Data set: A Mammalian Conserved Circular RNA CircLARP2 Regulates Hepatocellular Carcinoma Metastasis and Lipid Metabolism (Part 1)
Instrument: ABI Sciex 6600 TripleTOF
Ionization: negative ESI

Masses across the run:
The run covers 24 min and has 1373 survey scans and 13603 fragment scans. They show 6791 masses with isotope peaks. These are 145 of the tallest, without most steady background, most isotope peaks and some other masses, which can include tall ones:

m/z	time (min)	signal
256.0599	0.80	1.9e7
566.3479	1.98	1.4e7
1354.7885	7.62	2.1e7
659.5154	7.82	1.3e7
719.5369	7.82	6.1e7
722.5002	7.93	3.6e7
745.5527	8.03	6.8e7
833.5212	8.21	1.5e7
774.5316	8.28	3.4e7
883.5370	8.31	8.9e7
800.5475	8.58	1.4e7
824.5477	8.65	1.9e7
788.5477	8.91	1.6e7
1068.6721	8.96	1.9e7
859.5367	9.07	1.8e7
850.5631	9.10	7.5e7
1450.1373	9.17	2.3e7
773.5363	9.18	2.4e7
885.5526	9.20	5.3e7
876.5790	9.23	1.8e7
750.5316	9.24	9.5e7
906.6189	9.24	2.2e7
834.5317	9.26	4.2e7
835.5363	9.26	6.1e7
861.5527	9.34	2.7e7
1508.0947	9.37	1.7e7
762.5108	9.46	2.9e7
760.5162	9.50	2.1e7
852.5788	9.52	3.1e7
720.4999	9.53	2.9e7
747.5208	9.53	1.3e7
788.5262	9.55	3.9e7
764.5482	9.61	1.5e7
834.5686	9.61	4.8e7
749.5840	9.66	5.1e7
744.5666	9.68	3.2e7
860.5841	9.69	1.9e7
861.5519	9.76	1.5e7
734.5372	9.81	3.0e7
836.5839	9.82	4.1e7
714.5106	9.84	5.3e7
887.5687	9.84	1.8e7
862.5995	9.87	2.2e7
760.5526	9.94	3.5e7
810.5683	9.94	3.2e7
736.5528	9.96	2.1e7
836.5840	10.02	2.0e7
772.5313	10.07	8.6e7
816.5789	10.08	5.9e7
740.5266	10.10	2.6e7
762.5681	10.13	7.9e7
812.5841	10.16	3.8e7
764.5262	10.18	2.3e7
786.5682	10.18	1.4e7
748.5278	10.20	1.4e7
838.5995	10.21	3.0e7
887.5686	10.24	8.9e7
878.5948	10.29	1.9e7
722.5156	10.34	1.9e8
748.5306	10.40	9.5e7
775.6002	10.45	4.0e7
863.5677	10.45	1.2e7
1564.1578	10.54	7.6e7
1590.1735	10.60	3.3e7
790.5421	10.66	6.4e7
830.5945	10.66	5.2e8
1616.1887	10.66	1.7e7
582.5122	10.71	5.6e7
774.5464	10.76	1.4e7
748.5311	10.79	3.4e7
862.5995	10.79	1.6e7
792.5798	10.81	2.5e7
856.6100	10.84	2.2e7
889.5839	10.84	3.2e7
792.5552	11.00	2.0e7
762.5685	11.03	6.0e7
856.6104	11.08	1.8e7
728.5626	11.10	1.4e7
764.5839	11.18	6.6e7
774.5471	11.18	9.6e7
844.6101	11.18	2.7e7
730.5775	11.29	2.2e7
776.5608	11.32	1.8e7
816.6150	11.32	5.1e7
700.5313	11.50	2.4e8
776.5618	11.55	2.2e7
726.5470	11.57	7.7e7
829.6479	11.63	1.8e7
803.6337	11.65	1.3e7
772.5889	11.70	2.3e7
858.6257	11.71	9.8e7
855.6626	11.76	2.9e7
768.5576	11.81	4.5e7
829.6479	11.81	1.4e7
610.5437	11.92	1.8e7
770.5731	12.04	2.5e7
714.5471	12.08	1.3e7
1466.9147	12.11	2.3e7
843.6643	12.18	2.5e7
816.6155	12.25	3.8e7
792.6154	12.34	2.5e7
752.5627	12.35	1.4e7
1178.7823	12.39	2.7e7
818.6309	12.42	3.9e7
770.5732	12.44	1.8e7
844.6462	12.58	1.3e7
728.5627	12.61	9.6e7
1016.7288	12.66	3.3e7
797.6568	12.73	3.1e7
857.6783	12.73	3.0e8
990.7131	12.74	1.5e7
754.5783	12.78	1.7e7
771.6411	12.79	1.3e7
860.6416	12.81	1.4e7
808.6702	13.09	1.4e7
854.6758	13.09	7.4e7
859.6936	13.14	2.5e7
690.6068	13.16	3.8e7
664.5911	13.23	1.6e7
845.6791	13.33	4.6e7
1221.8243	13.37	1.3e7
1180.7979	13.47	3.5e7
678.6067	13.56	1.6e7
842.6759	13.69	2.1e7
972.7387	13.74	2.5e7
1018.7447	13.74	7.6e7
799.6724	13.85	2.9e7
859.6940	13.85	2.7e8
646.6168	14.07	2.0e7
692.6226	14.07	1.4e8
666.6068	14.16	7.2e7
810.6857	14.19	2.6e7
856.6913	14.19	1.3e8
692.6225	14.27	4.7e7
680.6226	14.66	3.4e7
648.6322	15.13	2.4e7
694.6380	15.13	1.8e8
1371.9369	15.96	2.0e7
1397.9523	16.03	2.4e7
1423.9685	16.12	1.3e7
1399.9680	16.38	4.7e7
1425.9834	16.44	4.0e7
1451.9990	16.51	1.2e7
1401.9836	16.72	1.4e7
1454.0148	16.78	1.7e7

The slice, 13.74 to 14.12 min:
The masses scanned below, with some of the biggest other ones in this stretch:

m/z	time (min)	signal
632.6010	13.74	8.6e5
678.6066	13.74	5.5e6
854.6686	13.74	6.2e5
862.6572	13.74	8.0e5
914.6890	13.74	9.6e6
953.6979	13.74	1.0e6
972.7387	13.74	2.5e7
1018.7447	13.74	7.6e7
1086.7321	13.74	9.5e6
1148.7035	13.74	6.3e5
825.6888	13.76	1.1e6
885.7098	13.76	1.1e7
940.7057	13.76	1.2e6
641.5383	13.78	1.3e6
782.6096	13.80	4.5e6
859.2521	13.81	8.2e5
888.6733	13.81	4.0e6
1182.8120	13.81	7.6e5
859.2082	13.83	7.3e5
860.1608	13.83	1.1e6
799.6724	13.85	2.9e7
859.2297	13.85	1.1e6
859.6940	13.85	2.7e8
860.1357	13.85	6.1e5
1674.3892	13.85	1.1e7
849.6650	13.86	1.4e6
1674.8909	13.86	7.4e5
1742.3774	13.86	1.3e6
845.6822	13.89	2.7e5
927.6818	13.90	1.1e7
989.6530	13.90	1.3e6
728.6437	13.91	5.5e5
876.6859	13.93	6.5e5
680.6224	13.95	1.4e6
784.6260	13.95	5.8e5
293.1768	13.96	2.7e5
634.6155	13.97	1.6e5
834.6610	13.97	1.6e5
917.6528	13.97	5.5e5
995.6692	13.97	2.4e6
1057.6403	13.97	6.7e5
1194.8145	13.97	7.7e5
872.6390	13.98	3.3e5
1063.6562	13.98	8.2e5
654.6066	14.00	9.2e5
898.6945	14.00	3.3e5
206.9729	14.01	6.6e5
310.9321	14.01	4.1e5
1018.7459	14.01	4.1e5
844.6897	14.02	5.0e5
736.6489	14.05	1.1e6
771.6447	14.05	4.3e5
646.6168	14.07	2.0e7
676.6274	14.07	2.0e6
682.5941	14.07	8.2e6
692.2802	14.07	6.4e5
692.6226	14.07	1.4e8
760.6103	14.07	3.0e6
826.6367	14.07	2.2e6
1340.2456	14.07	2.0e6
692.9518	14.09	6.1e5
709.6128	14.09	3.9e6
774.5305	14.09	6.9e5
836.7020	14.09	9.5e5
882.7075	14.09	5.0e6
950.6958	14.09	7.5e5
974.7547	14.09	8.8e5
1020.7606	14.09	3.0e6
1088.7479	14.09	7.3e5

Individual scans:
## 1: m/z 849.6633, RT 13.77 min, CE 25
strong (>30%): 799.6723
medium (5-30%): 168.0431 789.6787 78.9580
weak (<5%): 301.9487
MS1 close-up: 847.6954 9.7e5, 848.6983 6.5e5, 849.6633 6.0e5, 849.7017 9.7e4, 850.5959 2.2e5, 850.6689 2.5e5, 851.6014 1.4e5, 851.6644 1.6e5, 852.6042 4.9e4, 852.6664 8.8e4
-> Tentative composition C47H95ClN2O6P-.

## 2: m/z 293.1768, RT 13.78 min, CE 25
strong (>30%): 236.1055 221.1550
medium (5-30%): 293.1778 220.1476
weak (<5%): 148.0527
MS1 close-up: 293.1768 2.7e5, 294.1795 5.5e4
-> Likely formula C17H26O4 ([M-H]-, ion C17H25O4-). Confidence 0.99.
Peak formulas, by exact mass:
  220.1476 = C14H20O2-•
  221.1550 = C14H21O2- (loss of C3H4O2)
  236.1055 = C13H16O4-•
  293.1778 = precursor
Possible structures for C17H26O4 [M-H]- (probability):
  CC(C)(C)C1=CC(O)(CCC(=O)O)C=C(C(C)(C)C)C1=O 0.18
  CCOC(=O)C1=CC(O)(C(C)(C)C)C(=O)C(C(C)(C)C)=C1 0.04
  (3,5-ditert-butyl-4-hydroxyphenyl) 3-hydroxypropanoate, CC(C)(C)c1cc(OC(=O)CCO)cc(C(C)(C)C)c1O 0.04
  none of these 0.74

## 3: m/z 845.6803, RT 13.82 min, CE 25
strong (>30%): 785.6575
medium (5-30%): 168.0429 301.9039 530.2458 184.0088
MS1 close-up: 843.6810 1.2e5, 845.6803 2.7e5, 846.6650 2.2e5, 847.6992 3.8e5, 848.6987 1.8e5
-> SM 41:1;O2, C46H93N2O6P, [M+HCOO]-; sphingomyelin by its class-specific fragments.
Peak formulas, by exact mass:
  168.0429 = C4H11NO4P-
  785.6575 = C45H90N2O6P- (loss of C2H4O2)

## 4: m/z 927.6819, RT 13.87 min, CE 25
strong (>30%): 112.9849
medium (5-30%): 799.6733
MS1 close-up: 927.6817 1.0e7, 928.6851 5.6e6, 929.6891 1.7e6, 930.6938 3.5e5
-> Elutes with scan 1, and together they fit one molecule, C47H95N2O6P, as [M+Cl]- there and [M+CF3COO]- here. From this scan alone: The ion is C49H97N2NaO10P-. This ion alone may not settle the call.

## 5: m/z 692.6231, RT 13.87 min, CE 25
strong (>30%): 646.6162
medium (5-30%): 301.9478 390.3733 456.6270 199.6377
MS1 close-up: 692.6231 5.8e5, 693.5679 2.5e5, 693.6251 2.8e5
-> The ion is C43H82NO5-. Confidence 0.96.
Peak formulas, by exact mass:
  646.6162 = C42H80NO3- (loss of CH2O2)

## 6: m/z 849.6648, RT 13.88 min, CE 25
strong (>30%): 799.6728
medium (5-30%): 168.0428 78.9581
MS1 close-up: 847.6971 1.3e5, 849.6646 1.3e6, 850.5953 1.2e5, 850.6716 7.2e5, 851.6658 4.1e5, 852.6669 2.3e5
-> Tentative composition C47H95ClN2O6P-.

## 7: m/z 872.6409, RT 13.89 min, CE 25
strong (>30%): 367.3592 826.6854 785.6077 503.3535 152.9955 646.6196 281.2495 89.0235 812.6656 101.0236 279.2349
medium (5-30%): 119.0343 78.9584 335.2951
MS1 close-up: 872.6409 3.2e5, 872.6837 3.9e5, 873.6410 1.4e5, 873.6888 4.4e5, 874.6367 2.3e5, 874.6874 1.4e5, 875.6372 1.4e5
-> Likely formula C48H92NO10P ([M-H]-, ion C48H91NO10P-). Confidence 0.76. Class: Glycerophospholipids. The spectrum may be mixed.
Peak formulas, by exact mass:
  78.9584 = O3P-
  152.9955 = C3H6O5P-
  281.2495 = C18H33O2-
  367.3592 = C24H47O2-
  503.3535 = C27H52O6P-
  785.6077 = C45H86O8P- (loss of C3H5NO2)

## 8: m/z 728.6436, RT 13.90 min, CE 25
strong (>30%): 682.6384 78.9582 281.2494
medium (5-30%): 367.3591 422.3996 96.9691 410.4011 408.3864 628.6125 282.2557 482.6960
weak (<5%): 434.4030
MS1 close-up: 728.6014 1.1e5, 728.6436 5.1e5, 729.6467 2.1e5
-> The ion is C43H86NO7-. Confidence 0.98. Class: Sphingolipids.
Peak formulas, by exact mass:
  281.2494 = C18H33O2-
  367.3591 = C24H47O2-
  408.3864 = C26H50NO2-
  410.4011 = C26H52NO2-
  682.6384 = C42H84NO5- (loss of CH2O2)

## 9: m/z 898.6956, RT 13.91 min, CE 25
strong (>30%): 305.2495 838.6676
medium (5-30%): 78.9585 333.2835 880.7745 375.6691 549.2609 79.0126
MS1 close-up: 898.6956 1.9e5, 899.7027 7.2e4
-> Likely formula C50H96NO7P ([M+HCOO]-, ion C51H97NO9P-). Confidence 0.87. Class: Glycerophospholipids. This scan alone may not settle the call.
Peak formulas, by exact mass:
  78.9585 = O3P-
  305.2495 = C20H33O2-

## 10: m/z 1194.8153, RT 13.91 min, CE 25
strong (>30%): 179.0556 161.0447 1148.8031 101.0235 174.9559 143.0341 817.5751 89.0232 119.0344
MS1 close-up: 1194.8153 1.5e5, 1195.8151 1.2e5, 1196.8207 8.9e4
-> Tentative composition C62H116NO20-. This scan alone may not settle the call.

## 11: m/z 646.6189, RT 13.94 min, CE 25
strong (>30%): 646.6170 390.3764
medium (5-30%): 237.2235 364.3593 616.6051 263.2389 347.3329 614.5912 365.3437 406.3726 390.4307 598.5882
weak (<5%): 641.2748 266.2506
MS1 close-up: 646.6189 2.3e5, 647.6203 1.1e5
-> Elutes with scan 5, and together they fit one molecule, C42H81NO3, as [M+HCOO]- there and [M-H]- here. The ion is then C42H80NO3-.
Peak formulas, by exact mass:
  237.2235 = C16H29O-
  263.2389 = C18H31O-
  266.2506 = C17H32NO-
  347.3329 = C24H43O-
  364.3593 = C24H46NO-
  365.3437 = C24H45O2-
  390.3764 = C26H48NO-
  614.5912 = C41H76NO2- (loss of CH4O)
  616.6051 = C41H78NO2- (loss of CH2O)
  646.6170 = precursor

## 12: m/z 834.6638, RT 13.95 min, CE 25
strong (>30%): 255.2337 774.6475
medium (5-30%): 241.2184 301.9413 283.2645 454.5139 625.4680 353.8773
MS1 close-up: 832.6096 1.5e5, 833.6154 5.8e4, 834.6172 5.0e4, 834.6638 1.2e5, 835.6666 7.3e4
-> The ion is C46H93NO9P-. Confidence 0.99. Class: Glycerophospholipids.
Peak formulas, by exact mass:
  241.2184 = C15H29O2-
  255.2337 = C16H31O2-
  283.2645 = C18H35O2-

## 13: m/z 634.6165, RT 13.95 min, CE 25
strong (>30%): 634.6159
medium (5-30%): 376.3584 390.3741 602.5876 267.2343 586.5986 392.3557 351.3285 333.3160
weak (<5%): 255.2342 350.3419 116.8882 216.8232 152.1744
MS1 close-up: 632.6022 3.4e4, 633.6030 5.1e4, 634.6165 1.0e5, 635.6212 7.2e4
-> Tentative composition C41H80NO3-.

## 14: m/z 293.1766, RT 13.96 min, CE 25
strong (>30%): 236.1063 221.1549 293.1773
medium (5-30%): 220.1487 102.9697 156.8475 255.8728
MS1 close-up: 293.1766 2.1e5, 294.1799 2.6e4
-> Likely formula C17H26O4 ([M-H]-, ion C17H25O4-). Confidence 0.98.
Peak formulas, by exact mass:
  221.1549 = C14H21O2- (loss of C3H4O2)
  236.1063 = C13H16O4-•
  293.1773 = precursor
Possible structures for C17H26O4 [M-H]- (probability):
  CC(C)(C)C1=CC(O)(CCC(=O)O)C=C(C(C)(C)C)C1=O 0.18
  CCOC(=O)C1=CC(O)(C(C)(C)C)C(=O)C(C(C)(C)C)=C1 0.04
  (3,5-ditert-butyl-4-hydroxyphenyl) 3-hydroxypropanoate, CC(C)(C)c1cc(OC(=O)CCO)cc(C(C)(C)C)c1O 0.04
  none of these 0.74

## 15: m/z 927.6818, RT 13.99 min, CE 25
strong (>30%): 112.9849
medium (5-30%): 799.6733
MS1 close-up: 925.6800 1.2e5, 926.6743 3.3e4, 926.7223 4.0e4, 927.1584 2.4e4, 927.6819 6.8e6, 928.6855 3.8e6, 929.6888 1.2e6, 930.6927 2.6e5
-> This mass peaks at the same time as that of scan 1, and the two masses fit one molecule, C47H95N2O6P, as [M+Cl]- there and [M+CF3COO]- here. Without that clue: The ion is C49H97N2NaO10P-. This ion alone may not settle the call.

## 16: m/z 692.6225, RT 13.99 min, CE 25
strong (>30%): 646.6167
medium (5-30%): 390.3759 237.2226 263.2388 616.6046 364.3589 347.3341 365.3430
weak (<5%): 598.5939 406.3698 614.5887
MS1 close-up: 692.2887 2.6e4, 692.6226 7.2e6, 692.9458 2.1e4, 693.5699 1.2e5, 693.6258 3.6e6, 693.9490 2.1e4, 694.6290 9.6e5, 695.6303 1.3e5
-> The ion is C43H82NO5-. Confidence 1.00. Class: Sphingolipids.
Peak formulas, by exact mass:
  237.2226 = C16H29O-
  263.2388 = C18H31O-
  364.3589 = C24H46NO-
  365.3430 = C24H45O2-
  390.3759 = C26H48NO-
  616.6046 = C41H78NO2- (loss of C2H4O3)
  646.6167 = C42H80NO3- (loss of CH2O2)

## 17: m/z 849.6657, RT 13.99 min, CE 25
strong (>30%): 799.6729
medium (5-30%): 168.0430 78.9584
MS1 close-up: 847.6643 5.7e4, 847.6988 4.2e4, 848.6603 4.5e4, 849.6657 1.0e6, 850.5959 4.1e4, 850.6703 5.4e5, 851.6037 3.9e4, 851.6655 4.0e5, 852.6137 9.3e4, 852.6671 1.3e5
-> Tentative composition C47H95ClN2O6P-.

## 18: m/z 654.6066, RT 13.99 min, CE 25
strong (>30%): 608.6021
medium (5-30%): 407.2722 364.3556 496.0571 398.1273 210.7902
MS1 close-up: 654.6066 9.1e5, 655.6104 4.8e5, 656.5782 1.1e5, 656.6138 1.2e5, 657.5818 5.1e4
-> The ion is C40H80NO5-. Confidence 0.99. Class: Sphingolipids.
Peak formulas, by exact mass:
  608.6021 = C39H78NO3- (loss of CH2O2)

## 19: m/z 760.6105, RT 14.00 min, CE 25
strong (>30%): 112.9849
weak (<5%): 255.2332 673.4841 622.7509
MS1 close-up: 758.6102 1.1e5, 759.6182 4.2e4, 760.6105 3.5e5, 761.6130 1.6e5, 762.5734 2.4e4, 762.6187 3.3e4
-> Elutes with scan 5, and the two masses fit one molecule, C42H81NO3, as [M+HCOO]- there and [M+HCOO+HCOONa]- here. The ion is then C44H83NNaO7-.

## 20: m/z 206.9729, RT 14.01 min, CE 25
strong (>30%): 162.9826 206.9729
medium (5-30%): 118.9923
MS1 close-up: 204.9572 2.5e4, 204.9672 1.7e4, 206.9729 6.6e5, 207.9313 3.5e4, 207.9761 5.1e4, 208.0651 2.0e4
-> Likely inorganic or metal-containing ion. Confidence 0.80.

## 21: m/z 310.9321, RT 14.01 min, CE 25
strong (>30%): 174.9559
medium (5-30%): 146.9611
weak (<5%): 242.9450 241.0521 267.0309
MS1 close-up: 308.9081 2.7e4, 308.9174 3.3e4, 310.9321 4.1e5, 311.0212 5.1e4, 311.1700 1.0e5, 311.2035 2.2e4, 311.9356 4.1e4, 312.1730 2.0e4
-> Likely inorganic or metal-containing ion. Confidence 0.80.

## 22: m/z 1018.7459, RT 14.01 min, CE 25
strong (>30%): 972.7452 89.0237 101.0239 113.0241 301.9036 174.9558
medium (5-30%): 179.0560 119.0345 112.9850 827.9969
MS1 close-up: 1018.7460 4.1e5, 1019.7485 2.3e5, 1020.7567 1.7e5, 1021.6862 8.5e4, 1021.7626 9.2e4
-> The ion is C55H104NO15-. This scan alone may not settle the call.

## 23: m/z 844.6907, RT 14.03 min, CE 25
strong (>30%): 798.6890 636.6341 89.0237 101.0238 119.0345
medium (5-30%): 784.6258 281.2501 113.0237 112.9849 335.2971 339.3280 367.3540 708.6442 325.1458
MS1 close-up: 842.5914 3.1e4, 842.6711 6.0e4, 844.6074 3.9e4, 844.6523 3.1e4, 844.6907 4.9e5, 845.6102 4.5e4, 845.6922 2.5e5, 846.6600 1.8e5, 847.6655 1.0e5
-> The ion is C48H94NO10-.

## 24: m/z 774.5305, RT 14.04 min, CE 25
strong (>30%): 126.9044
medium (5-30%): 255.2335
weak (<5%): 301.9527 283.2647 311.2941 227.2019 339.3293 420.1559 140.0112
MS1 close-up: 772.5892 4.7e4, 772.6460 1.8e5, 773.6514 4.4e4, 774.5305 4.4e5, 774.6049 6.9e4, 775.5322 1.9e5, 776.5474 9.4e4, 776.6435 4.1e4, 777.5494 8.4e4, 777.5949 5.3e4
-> Tentative composition C41H77NO10P-. This scan alone may not settle the call. Some main peaks are unassigned, so the spectrum may be mixed.

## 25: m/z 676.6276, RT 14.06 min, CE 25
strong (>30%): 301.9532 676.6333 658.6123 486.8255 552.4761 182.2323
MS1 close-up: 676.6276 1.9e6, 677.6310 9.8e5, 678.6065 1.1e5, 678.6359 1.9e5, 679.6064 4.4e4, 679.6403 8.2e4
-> Likely inorganic or metal-containing ion. Confidence 0.65.

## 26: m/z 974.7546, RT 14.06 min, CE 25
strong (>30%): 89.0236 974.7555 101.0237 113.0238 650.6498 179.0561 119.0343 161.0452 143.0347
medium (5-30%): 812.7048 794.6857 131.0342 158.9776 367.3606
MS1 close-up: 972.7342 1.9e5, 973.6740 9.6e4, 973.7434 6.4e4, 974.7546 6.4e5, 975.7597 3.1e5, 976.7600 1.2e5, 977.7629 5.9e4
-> The ion is C54H104NO13-.

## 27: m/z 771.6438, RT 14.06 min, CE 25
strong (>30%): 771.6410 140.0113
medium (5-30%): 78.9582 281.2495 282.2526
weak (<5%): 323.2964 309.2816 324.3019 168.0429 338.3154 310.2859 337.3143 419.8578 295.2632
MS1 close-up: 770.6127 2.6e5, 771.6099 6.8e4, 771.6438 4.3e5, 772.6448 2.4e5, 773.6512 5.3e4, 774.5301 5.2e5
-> Tentative composition C44H88N2O6P-. Confidence 0.50.
Peak formulas, by exact mass:
  140.0113 = C2H7NO4P-
  168.0429 = C4H11NO4P-
  281.2495 = C18H33O2-
  309.2816 = C20H37O2-
  323.2964 = C21H39O2-
  771.6410 = precursor

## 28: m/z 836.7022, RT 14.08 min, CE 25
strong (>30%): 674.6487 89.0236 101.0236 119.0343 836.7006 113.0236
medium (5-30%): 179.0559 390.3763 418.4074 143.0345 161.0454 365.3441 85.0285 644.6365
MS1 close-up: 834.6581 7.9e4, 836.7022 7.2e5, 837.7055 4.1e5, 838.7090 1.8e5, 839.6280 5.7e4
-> Likely formula C50H95NO8 ([M-H]-, ion C50H94NO8-).

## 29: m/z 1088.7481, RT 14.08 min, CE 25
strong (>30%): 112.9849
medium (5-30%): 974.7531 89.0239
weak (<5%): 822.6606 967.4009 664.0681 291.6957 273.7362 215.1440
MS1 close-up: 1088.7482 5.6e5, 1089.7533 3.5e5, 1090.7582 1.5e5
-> Appears at about the same time as scan 26, and the two masses fit one molecule, C54H105NO13, as [M-H]- there and [M+CF3COO]- here. That would make the ion C56H105F3NO15-.
Peak formulas, by exact mass:
  89.0239 = C3H5O3-
  112.9849 = C2F3O2-

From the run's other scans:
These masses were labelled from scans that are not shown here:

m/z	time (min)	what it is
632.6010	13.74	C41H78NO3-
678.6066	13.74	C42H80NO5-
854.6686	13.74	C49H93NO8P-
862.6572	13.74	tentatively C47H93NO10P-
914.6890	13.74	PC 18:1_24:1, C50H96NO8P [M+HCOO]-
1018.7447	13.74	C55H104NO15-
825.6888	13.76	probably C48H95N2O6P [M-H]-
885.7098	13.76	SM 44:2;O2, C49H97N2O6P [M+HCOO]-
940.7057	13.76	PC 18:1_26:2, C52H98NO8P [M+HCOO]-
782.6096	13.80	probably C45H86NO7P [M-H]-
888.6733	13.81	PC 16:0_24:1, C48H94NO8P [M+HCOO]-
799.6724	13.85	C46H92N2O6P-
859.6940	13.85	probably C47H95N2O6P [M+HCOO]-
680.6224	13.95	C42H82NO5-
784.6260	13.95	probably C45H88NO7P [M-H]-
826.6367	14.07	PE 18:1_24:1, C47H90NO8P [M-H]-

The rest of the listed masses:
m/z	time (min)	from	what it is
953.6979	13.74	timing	probably [M+HCOO+HCOONa]- of the molecule that gives 885.7098 (SM 44:2;O2)
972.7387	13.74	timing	probably [M-H]- of the molecule that gives 1018.7447 (C54H103NO13)
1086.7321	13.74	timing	probably [M+HCOO+HCOONa]- of the molecule that gives 1018.7447 (C54H103NO13)
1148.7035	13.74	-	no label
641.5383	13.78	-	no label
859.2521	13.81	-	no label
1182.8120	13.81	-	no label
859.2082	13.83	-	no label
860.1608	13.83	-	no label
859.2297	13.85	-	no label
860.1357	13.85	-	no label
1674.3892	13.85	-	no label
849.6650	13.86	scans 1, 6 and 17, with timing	probably [M+Cl]- of the molecule that gives 859.6940 (C47H95N2O6P)
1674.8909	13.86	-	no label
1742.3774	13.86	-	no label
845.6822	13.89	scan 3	SM 41:1;O2, C46H93N2O6P [M+HCOO]-
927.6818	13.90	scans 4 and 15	probably C49H97N2NaO10P-
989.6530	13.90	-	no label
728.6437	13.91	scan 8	C43H86NO7-
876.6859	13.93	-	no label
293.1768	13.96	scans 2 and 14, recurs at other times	probably C17H26O4 [M-H]- (perhaps background, or a peak's tail)
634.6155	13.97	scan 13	tentatively C41H80NO3-
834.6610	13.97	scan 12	C46H93NO9P-
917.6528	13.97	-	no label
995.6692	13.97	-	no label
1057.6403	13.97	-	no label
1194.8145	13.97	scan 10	tentatively C62H116NO20-
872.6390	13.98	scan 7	probably C48H92NO10P [M-H]- (the spectrum may be mixed)
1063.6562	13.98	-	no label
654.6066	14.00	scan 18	C40H80NO5-
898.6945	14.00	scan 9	probably C50H96NO7P [M+HCOO]-
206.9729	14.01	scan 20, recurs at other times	probably an inorganic or metal-containing ion (perhaps background, or a peak's tail)
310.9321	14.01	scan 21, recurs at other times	probably an inorganic or metal-containing ion (perhaps background, or a peak's tail)
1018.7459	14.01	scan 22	probably C55H104NO15-
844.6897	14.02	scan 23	probably C48H94NO10-
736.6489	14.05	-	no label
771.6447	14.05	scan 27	tentatively C44H88N2O6P-
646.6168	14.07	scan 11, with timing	probably [M-H]- of the molecule that gives 692.6226 (C42H81NO3)
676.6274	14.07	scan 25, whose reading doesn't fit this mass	no label
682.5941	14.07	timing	probably [M+Cl]- of the molecule that gives 692.6226 (C42H81NO3)
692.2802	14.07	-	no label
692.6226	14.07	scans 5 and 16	C43H82NO5-, which with 646.6168, 682.5941, 709.6128 and 760.6103 fits [M+HCOO]- of C42H81NO3
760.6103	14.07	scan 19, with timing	probably [M+HCOO+HCOONa]- of the molecule that gives 692.6226 (C42H81NO3)
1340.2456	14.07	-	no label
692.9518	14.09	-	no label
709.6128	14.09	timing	probably [M+NO3]- of the molecule that gives 692.6226 (C42H81NO3)
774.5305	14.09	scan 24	tentatively C41H77NO10P- (the spectrum may be mixed)
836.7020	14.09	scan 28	probably C50H95NO8 [M-H]-
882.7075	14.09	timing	probably [M+HCOO]- of the molecule that gives 836.7020 (C50H95NO8)
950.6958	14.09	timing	probably [M+CF3COO]- of the molecule that gives 836.7020 (C50H95NO8)
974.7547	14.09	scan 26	probably C54H104NO13-, which with 1020.7606 and 1088.7479 fits [M-H]- of C54H105NO13
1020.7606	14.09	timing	probably [M+HCOO]- of the molecule that gives 974.7547 (C54H105NO13)
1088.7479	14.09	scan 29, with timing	probably [M+CF3COO]- of the molecule that gives 974.7547 (C54H105NO13)

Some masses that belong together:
- At 13.74 min, 3 masses probably come from one molecule, C54H103NO13: 1018.7447 [M+HCOO]-, 972.7387 [M-H]- and 1086.7321 [M+HCOO+HCOONa]-.
- At 13.76 min, 2 masses probably come from one molecule, SM 44:2;O2 (C49H97N2O6P): 885.7098 [M+HCOO]- and 953.6979 [M+HCOO+HCOONa]-.
- At 13.85 min, 2 masses probably come from one molecule, C47H95N2O6P: 859.6940 [M+HCOO]- and 849.6650 [M+Cl]-.
- At 14.07 min, 5 masses probably come from one molecule, C42H81NO3: 692.6226 [M+HCOO]-, 646.6168 [M-H]-, 682.5941 [M+Cl]-, 709.6128 [M+NO3]- and 760.6103 [M+HCOO+HCOONa]-.
- At 14.09 min, 3 masses probably come from one molecule, C50H95NO8: 836.7020 [M-H]-, 882.7075 [M+HCOO]- and 950.6958 [M+CF3COO]-.
- At 14.09 min, 3 masses probably come from one molecule, C54H105NO13: 974.7547 [M-H]-, 1020.7606 [M+HCOO]- and 1088.7479 [M+CF3COO]-.